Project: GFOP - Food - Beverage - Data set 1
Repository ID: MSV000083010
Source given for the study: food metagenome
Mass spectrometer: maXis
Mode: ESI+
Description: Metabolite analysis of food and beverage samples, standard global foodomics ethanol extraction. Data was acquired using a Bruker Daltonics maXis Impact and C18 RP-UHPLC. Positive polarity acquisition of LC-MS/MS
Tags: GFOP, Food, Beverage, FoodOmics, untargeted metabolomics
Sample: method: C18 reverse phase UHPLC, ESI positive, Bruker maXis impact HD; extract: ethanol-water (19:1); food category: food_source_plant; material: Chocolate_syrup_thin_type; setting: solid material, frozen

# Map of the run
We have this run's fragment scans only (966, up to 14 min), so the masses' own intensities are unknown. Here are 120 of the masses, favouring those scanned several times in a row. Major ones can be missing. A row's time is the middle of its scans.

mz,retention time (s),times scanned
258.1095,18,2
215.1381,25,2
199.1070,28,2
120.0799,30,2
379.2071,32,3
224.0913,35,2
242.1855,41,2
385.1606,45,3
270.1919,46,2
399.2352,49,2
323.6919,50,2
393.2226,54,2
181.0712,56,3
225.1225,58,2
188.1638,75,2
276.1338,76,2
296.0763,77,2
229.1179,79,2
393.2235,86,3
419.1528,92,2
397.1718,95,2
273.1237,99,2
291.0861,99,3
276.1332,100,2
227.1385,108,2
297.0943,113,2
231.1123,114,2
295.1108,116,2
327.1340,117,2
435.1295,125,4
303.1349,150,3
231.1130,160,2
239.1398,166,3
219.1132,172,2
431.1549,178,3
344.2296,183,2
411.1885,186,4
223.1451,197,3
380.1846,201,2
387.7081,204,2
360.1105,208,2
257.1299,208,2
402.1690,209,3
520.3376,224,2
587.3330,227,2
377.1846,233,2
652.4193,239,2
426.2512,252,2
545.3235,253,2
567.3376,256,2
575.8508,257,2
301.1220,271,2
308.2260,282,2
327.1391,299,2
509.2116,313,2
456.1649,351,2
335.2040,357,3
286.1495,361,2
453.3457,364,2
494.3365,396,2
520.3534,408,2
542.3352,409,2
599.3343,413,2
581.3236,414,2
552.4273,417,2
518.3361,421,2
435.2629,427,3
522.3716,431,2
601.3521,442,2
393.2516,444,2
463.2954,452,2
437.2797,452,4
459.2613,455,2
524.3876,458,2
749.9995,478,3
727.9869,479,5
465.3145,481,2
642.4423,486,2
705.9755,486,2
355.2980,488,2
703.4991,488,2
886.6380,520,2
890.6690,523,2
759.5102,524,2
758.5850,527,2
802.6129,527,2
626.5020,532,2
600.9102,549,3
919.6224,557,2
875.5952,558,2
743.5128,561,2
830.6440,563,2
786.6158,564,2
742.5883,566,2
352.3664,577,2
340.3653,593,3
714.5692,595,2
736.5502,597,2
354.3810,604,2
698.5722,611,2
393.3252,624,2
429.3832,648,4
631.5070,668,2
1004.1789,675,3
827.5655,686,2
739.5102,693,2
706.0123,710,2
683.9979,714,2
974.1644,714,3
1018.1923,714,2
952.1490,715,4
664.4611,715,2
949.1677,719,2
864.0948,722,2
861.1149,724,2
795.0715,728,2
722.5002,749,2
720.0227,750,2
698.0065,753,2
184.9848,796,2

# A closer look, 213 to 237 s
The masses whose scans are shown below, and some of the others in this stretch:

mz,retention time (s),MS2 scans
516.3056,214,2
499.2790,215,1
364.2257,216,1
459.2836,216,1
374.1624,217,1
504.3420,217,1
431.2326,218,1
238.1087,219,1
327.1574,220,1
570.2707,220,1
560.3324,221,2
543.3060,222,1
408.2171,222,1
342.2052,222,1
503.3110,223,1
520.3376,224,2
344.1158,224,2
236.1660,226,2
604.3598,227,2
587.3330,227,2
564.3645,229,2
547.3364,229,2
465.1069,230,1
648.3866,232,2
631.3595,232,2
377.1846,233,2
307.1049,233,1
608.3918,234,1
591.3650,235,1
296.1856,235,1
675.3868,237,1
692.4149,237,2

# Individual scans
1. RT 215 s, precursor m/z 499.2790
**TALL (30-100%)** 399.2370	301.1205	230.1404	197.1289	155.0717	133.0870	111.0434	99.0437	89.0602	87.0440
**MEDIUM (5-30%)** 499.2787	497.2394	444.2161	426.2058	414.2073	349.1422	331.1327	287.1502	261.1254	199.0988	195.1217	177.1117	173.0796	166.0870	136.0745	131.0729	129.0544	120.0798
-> Low-mass fragments fit 89.0602 C4H9O2+, 87.0440 C4H7O2+. Commonly read as 89.0602 (polyethylene glycol unit), though other structures fit. Formula: undetermined. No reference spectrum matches.

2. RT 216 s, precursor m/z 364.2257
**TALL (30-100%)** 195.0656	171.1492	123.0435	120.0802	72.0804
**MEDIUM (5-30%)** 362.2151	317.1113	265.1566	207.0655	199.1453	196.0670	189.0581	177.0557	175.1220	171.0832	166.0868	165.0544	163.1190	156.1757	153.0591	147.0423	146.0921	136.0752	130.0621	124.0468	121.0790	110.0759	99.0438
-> Low-mass fragments fit 156.1757 C10H22N+, 72.0804 C4H10N+. Formula: undetermined. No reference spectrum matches.

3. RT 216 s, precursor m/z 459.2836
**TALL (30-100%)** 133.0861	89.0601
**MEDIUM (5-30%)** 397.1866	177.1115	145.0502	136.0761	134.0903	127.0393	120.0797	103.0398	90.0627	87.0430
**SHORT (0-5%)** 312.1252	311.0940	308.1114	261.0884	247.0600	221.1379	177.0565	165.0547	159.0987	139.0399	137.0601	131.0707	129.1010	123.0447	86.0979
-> Likely decaethylene glycol, OCCOCCOCCOCCOCCOCCOCCOCCOCCOCCO (C20H42O11, [M+H]+). Class: Organooxygen compounds.
Peaks: m/z 87.0430 C4H7O2+; m/z 89.0601 C4H9O2+ from *CCOCCO; m/z 103.0398 C4H7O3+; m/z 123.0447 C7H7O2+; m/z 127.0393 C6H7O3+; m/z 133.0861 C6H13O3+ from *CCOCCOCCO; m/z 139.0399 C7H7O3+; m/z 145.0502 C6H9O4+; m/z 165.0547 C9H9O3+; m/z 177.1115 C8H17O4+ from *CCOCCOCCOCCO
Structure candidates for C20H42O11 [M+H]+, most likely first: decaethylene glycol, OCCOCCOCCOCCOCCOCCOCCOCCOCCOCCO, p=0.81; other, p=0.19

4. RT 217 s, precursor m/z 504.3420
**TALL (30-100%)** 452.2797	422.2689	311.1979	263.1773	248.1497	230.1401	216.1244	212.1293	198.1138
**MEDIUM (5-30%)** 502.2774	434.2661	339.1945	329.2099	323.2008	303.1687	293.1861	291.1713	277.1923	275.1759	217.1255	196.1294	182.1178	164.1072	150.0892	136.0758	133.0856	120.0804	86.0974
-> Ion formula probably C22H50NO11+. Class: Organooxygen compounds. A better scan would help confirm this.
Peaks: m/z 133.0856 C6H13O3+; m/z 150.0892 C9H12NO+; m/z 164.1072 C10H14NO+; m/z 182.1178 C10H16NO2+; m/z 198.1138 C10H16NO3+; m/z 212.1293 C11H18NO3+; m/z 216.1244 C10H18NO4+; m/z 230.1401 C11H20NO4+; m/z 248.1497 C11H22NO5+; m/z 263.1773 C20H23+; m/z 275.1759 C21H23+; m/z 277.1923 C21H25+; m/z 422.2689 C20H40NO8+; m/z 452.2797 C21H42NO9+

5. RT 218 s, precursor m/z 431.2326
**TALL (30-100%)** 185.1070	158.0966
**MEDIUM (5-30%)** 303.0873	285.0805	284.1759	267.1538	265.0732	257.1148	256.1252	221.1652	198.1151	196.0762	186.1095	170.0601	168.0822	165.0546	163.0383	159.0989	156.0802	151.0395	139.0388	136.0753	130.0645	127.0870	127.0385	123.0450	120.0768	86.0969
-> Low-mass fragments fit 86.0969 C5H12N+. Tentative formulas, best first: C27H31N2O3+ 0.18. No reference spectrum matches.

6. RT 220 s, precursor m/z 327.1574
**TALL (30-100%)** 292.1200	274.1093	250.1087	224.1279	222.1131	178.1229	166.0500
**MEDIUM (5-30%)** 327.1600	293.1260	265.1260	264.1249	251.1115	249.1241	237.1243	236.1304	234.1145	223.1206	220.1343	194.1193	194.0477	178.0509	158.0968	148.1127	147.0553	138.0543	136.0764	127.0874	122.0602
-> Ion formula probably C15H23N2O6+. A better scan would help confirm this.
Peaks: m/z 122.0602 C7H8NO+; m/z 127.0874 C6H11N2O+; m/z 136.0764 C8H10NO+; m/z 138.0543 C7H8NO2+; m/z 147.0553 C8H7N2O+; m/z 148.1127 C10H14N+; m/z 158.0968 C11H12N+; m/z 166.0500 C8H8NO3+; m/z 178.1229 C11H16NO+; m/z 220.1343 C13H18NO2+; m/z 222.1131 C12H16NO3+; m/z 224.1279 C12H18NO3+; m/z 237.1243 C12H17N2O3+ loss of C3H6O3; m/z 249.1241 C13H17N2O3+ loss of C2H6O3; m/z 250.1087 C13H16NO4+ loss of C2H7NO2

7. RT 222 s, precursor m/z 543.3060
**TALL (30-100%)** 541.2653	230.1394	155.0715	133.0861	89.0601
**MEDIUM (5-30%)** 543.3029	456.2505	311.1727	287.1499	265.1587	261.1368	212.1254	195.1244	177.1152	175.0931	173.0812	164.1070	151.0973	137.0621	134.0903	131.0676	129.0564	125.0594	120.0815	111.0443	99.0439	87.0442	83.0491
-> Low-mass fragments fit 89.0601 C4H9O2+, 87.0442 C4H7O2+. Commonly read as 89.0601 (polyethylene glycol unit), though other structures fit. Formula: undetermined. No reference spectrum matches.

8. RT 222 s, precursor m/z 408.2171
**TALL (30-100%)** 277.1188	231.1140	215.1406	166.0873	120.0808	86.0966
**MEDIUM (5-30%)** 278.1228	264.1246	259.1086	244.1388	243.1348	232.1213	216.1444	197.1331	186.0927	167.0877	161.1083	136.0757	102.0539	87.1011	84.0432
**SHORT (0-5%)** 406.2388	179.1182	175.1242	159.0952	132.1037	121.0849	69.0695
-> Likely formula C20H29N3O6 ([M+H]+, ion C20H30N3O6+).
Peaks: m/z 84.0432 C4H6NO+; m/z 86.0966 C5H12N+; m/z 102.0539 C4H8NO2+; m/z 120.0808 C8H10N+; m/z 136.0757 C8H10NO+; m/z 161.1083 C10H13N2+; m/z 166.0873 C9H12NO2+; m/z 179.1182 C10H15N2O+; m/z 197.1331 C15H17+; m/z 215.1406 C15H19O+
Structure candidates for C20H29N3O6 [M+H]+, most likely first: Ile-Glu-Phe, CCC(C)C(N)C(=O)NC(CCC(=O)O)C(=O)NC(Cc1ccccc1)C(=O)O, p=0.17; Leu-Glu-Phe, CC(C)CC(N)C(=O)NC(CCC(=O)O)C(=O)NC(Cc1ccccc1)C(=O)O, p=0.13; other, p=0.70

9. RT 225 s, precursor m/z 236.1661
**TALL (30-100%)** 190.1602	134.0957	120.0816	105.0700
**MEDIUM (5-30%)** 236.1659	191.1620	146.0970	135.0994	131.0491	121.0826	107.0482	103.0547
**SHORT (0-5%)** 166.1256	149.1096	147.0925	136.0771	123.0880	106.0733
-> Tentatively 2-(pentylamino)-3-phenylpropanoic acid, CCCCCNC(Cc1ccccc1)C(=O)O or a related isomer (C14H21NO2, [M+H]+).
Peaks: m/z 103.0547 C8H7+; m/z 105.0700 C8H9+; m/z 107.0482 C7H7O+; m/z 120.0816 C8H10N+; m/z 134.0957 C9H12N+; m/z 146.0970 C10H12N+ loss of C4H10O2; m/z 190.1602 C13H20N+ loss of CH2O2; m/z 236.1659 precursor
Structure candidates for C14H21NO2 [M+H]+, most likely first: 2-(pentylamino)-3-phenylpropanoic acid, CCCCCNC(Cc1ccccc1)C(=O)O, p=0.39; 2-(3-methylbutylamino)-3-phenylpropanoic acid, CC(C)CCNC(Cc1ccccc1)C(=O)O, p=0.16; other, p=0.45

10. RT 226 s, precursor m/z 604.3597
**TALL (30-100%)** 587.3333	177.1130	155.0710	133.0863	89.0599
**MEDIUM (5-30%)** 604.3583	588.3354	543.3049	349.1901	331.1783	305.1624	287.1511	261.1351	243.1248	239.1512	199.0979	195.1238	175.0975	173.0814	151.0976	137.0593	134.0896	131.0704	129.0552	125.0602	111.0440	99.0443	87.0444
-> Likely formula C26H50O14 ([M+NH4]+, ion C26H54NO14+). A better scan would help confirm this.
Peaks: m/z 87.0444 C4H7O2+; m/z 89.0599 C4H9O2+; m/z 99.0443 C5H7O2+; m/z 111.0440 C6H7O2+; m/z 125.0602 C7H9O2+; m/z 129.0552 C6H9O3+; m/z 131.0704 C6H11O3+; m/z 133.0863 C6H13O3+; m/z 137.0593 C8H9O2+; m/z 155.0710 C8H11O3+; m/z 173.0814 C8H13O4+; m/z 177.1130 C8H17O4+

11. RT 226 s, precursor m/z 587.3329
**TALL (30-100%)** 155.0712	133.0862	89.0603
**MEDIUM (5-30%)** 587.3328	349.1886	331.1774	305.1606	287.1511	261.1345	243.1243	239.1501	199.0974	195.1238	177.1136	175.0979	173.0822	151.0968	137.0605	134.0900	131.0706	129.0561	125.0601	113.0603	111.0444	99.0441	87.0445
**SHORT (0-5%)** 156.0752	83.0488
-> Elutes with scan 10, and the two masses fit one molecule, C26H50O14, as [M+NH4]+ there and [M+H]+ here. So this ion is probably C26H51O14+.
Peaks: m/z 83.0488 C5H7O+; m/z 87.0445 C4H7O2+; m/z 89.0603 C4H9O2+; m/z 99.0441 C5H7O2+; m/z 111.0444 C6H7O2+; m/z 113.0603 C6H9O2+; m/z 125.0601 C7H9O2+; m/z 131.0706 C6H11O3+; m/z 133.0862 C6H13O3+; m/z 137.0605 C8H9O2+; m/z 151.0968 C6H15O4+; m/z 155.0712 C8H11O3+; m/z 195.1238 C8H19O5+; m/z 199.0974 C10H15O4+; m/z 239.1501 C10H23O6+; m/z 243.1243 C12H19O5+; m/z 261.1345 C12H21O6+; m/z 305.1606 C14H25O7+

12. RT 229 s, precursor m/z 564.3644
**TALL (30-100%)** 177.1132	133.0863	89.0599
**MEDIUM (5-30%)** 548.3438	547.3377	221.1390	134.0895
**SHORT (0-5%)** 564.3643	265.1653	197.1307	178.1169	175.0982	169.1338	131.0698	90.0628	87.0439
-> The ion is C24H54NO13+. Class: Organooxygen compounds. A better scan would help confirm this.
Peaks: m/z 87.0439 C4H7O2+; m/z 89.0599 C4H9O2+; m/z 131.0698 C6H11O3+; m/z 133.0863 C6H13O3+; m/z 197.1307 C15H17+; m/z 221.1390 C10H21O5+

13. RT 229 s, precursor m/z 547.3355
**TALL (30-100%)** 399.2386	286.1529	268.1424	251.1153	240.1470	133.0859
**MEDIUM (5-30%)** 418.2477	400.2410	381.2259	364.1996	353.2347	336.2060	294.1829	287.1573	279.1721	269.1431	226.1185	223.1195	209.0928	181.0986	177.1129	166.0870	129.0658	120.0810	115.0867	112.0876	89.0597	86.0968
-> Low-mass fragments fit 115.0867 C5H11N2O+, 89.0597 C4H9O2+, 86.0968 C5H12N+. Commonly read as 89.0597 (polyethylene glycol unit), 86.0968 (leucine or isoleucine immonium), though other structures fit. Formula: undetermined. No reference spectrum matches.

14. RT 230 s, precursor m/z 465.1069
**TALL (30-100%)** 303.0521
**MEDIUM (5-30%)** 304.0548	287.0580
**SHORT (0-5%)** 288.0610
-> The ion is C21H21O12+.

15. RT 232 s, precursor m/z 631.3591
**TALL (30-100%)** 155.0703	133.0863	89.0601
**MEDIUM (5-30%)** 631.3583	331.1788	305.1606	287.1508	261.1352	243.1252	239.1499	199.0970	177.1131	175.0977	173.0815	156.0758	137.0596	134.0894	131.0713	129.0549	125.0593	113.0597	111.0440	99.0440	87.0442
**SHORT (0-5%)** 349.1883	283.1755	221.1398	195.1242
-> Likely formula C28H54O15 ([M+H]+, ion C28H55O15+).
Peaks: m/z 87.0442 C4H7O2+; m/z 89.0601 C4H9O2+; m/z 99.0440 C5H7O2+; m/z 111.0440 C6H7O2+; m/z 113.0597 C6H9O2+; m/z 125.0593 C7H9O2+; m/z 129.0549 C6H9O3+; m/z 131.0713 C6H11O3+; m/z 133.0863 C6H13O3+; m/z 137.0596 C8H9O2+; m/z 155.0703 C8H11O3+; m/z 173.0815 C8H13O4+; m/z 177.1131 C8H17O4+; m/z 199.0970 C10H15O4+; m/z 239.1499 C10H23O6+; m/z 283.1755 C12H27O7+; m/z 305.1606 C14H25O7+
Structure candidates for C28H54O15 [M+H]+, most likely first: OCCOCCOCCOCCOCCOCCOC1COC2C(OCCOCCOCCOCCOCCO)COC12 (in silico), p=0.05; O=C(O)CCCCC(=O)OCCOCCOCCOCCOCCOCCOCCOCCOCCOCCOCCO, p=0.04; O=C(CCCCC(=O)OCCOCCOCCOCCOCCOCCO)OCCOCCOCCOCCOCCO (in silico), p=0.03; other, p=0.88

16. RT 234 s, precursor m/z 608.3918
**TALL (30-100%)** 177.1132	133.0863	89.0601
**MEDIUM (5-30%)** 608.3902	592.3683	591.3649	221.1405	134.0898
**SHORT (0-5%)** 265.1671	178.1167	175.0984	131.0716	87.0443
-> The ion is C26H58NO14+. Class: Organooxygen compounds. A better scan would help confirm this.
Peaks: m/z 87.0443 C4H7O2+; m/z 89.0601 C4H9O2+; m/z 133.0863 C6H13O3+

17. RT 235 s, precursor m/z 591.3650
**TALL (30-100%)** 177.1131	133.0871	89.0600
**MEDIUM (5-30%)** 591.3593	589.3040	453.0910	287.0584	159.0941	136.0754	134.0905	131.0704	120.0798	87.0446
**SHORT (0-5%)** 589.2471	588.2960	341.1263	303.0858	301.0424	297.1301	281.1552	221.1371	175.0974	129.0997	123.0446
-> Ion formula probably C26H55O14+. This ion alone may not settle the call.
Peaks: m/z 87.0446 C4H7O2+; m/z 89.0600 C4H9O2+; m/z 131.0704 C6H11O3+; m/z 175.0974 C8H15O4+; m/z 177.1131 C8H17O4+; m/z 221.1371 C10H21O5+; m/z 287.0584 C8H15O11+; m/z 591.3593 precursor

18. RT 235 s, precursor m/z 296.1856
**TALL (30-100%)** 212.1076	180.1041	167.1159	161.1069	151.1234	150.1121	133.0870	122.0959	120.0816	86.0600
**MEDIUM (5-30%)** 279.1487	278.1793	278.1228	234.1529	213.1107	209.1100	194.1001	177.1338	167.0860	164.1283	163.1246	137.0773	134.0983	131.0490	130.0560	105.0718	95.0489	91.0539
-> Low-mass fragments fit 151.1234 C9H15N2+, 86.0600 C4H8NO+. Formula: undetermined. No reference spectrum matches.

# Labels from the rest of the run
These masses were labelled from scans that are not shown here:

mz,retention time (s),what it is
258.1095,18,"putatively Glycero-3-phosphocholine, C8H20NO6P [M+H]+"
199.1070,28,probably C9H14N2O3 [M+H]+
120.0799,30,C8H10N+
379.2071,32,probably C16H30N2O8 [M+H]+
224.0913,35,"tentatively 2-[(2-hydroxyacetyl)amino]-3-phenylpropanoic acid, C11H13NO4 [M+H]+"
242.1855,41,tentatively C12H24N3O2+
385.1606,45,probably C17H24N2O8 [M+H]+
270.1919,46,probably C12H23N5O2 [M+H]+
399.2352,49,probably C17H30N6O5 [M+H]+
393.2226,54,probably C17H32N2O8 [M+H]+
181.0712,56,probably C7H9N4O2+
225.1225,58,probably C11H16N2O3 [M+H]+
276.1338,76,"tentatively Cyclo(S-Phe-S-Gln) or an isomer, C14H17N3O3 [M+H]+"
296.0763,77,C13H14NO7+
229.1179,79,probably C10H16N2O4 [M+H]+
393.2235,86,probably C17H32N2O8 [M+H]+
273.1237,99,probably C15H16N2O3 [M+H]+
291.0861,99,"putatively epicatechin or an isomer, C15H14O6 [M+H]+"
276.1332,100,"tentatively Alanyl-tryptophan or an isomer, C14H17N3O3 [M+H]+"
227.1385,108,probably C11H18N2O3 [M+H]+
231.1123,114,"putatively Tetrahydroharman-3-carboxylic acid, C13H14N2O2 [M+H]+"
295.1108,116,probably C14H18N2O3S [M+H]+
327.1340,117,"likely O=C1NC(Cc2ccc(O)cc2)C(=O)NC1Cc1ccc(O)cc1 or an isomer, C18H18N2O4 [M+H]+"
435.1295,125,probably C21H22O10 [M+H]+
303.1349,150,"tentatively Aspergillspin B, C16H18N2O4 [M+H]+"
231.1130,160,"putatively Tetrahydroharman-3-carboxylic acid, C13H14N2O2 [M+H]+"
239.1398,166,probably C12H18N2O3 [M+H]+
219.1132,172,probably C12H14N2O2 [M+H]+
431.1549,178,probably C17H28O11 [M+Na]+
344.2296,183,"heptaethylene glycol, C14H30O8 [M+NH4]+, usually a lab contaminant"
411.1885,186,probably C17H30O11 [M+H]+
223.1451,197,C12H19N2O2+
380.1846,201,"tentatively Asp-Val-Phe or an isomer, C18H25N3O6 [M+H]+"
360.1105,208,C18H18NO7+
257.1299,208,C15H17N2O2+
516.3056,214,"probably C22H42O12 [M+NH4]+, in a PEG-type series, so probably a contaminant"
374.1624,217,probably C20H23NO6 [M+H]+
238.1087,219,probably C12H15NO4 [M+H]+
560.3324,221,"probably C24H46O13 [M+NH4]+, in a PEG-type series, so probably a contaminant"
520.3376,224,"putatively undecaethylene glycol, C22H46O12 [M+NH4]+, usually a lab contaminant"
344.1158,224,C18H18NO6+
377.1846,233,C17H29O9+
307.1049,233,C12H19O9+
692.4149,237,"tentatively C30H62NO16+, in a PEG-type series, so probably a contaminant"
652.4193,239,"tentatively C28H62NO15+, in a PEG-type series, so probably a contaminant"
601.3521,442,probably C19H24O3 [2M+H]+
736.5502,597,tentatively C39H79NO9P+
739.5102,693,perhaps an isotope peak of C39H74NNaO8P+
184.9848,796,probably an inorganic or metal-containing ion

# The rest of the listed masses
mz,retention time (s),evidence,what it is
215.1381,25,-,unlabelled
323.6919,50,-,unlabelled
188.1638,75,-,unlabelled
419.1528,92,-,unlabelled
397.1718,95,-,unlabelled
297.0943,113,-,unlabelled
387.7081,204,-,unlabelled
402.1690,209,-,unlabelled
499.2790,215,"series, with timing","probably [M+H]+ of the molecule that gives 516.3056 (C22H42O12), in a PEG-type series, so probably a contaminant"
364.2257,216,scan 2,unlabelled
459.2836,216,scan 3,"likely decaethylene glycol, C20H42O11 [M+H]+, usually a lab contaminant"
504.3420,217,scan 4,tentatively C22H50NO11+
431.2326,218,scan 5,unlabelled
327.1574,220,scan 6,tentatively C15H23N2O6+
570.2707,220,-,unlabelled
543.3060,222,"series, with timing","probably [M+H]+ of the molecule that gives 560.3324 (C24H46O13), in a PEG-type series, so probably a contaminant"
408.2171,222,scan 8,probably C20H29N3O6 [M+H]+
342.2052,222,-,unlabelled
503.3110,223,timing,"probably [M+H]+ of the molecule that gives 520.3376 (putatively undecaethylene glycol), usually a lab contaminant"
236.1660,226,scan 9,"tentatively 2-(pentylamino)-3-phenylpropanoic acid or an isomer, C14H21NO2 [M+H]+"
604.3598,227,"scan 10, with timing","probably [M+NH4]+ of the molecule that gives 587.3330 (C26H50O14), in a PEG-type series, so probably a contaminant"
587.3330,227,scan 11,"probably C26H50O14 [M+H]+, in a PEG-type series, so probably a contaminant"
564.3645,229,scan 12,"probably C24H54NO13+, in a PEG-type series, so probably a contaminant"
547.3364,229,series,"probably a PEG-type polymer or detergent, one of a series 44.026 Da apart in neutral mass"
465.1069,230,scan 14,probably C21H21O12+
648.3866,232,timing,"probably [M+NH4]+ of the molecule that gives 631.3595 (C28H54O15), in a PEG-type series, so probably a contaminant"
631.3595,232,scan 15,"probably C28H54O15 [M+H]+, in a PEG-type series, so probably a contaminant"
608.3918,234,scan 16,"probably C26H58NO14+, in a PEG-type series, so probably a contaminant"
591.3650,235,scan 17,"tentatively C26H55O14+, in a PEG-type series, so probably a contaminant"
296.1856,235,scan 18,unlabelled
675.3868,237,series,"probably a PEG-type polymer or detergent, one of a series 44.026 Da apart in neutral mass"
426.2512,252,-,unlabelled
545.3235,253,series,"probably a PEG-type polymer or detergent, one of a series 44.026 Da apart in neutral mass"
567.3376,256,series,"probably a PEG-type polymer or detergent, one of a series 44.026 Da apart in neutral mass"
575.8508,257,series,"probably a PEG-type polymer or detergent, one of a series 44.026 Da apart in neutral mass"
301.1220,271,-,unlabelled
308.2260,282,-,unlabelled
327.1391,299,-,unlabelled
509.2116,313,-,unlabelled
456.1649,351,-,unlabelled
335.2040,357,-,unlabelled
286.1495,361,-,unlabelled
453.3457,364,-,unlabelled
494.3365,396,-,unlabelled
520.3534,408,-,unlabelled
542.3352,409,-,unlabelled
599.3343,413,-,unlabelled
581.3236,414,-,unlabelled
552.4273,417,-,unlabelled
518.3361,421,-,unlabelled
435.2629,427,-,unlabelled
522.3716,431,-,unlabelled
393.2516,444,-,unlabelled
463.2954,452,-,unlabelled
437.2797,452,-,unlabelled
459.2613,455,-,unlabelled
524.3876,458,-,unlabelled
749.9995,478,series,"probably a PEG-type polymer or detergent, one of a series 44.026 Da apart in neutral mass"
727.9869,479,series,"probably a PEG-type polymer or detergent, one of a series 44.026 Da apart in neutral mass"
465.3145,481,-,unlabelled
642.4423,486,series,"probably a PEG-type polymer or detergent, one of a series 44.026 Da apart in neutral mass"
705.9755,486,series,"probably a PEG-type polymer or detergent, one of a series 44.026 Da apart in neutral mass"
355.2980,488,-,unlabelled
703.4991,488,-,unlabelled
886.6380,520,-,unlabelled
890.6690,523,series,"probably a PEG-type polymer or detergent, one of a series 44.026 Da apart in neutral mass"
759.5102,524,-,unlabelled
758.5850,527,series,"probably a PEG-type polymer or detergent, one of a series 44.026 Da apart in neutral mass"
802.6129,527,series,"probably a PEG-type polymer or detergent, one of a series 44.026 Da apart in neutral mass"
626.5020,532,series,"probably a PEG-type polymer or detergent, one of a series 44.026 Da apart in neutral mass"
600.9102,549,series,"probably a PEG-type polymer or detergent, one of a series 44.026 Da apart in neutral mass"
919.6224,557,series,"probably a PEG-type polymer or detergent, one of a series 44.026 Da apart in neutral mass"
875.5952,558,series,"probably a PEG-type polymer or detergent, one of a series 44.026 Da apart in neutral mass"
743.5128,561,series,"probably a PEG-type polymer or detergent, one of a series 44.026 Da apart in neutral mass"
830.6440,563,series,"probably a PEG-type polymer or detergent, one of a series 44.026 Da apart in neutral mass"
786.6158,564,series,"probably a PEG-type polymer or detergent, one of a series 44.026 Da apart in neutral mass"
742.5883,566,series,"probably a PEG-type polymer or detergent, one of a series 44.026 Da apart in neutral mass"
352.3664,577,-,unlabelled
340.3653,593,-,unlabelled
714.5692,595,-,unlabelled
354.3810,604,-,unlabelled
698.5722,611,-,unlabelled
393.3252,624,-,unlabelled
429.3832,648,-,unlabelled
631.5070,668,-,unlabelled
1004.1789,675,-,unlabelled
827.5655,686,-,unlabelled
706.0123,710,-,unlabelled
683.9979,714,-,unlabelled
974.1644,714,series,"probably a PEG-type polymer or detergent, one of a series 44.026 Da apart in neutral mass"
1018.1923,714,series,"probably a PEG-type polymer or detergent, one of a series 44.026 Da apart in neutral mass"
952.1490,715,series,"probably a PEG-type polymer or detergent, one of a series 44.026 Da apart in neutral mass"
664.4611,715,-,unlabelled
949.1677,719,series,"probably a PEG-type polymer or detergent, one of a series 44.026 Da apart in neutral mass"
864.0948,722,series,"probably a PEG-type polymer or detergent, one of a series 44.026 Da apart in neutral mass"
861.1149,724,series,"probably a PEG-type polymer or detergent, one of a series 44.026 Da apart in neutral mass"
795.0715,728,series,"probably a PEG-type polymer or detergent, one of a series 44.026 Da apart in neutral mass"
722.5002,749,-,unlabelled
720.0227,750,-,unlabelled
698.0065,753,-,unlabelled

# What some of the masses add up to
- At 214 s, 2 masses probably come from one molecule, C22H42O12, in a PEG-type series, so probably a contaminant: 516.3056 [M+NH4]+ and 499.2790 [M+H]+.
- At 221 s, 2 masses probably come from one molecule, C24H46O13, in a PEG-type series, so probably a contaminant: 560.3324 [M+NH4]+ and 543.3060 [M+H]+.
- At 224 s, 2 masses probably come from one molecule, putatively undecaethylene glycol (C22H46O12), usually a lab contaminant: 520.3376 [M+NH4]+ and 503.3110 [M+H]+.
- At 227 s, 2 masses probably come from one molecule, C26H50O14, in a PEG-type series, so probably a contaminant: 587.3330 [M+H]+ and 604.3598 [M+NH4]+.
- At 232 s, 2 masses probably come from one molecule, C28H54O15, in a PEG-type series, so probably a contaminant: 631.3595 [M+H]+ and 648.3866 [M+NH4]+.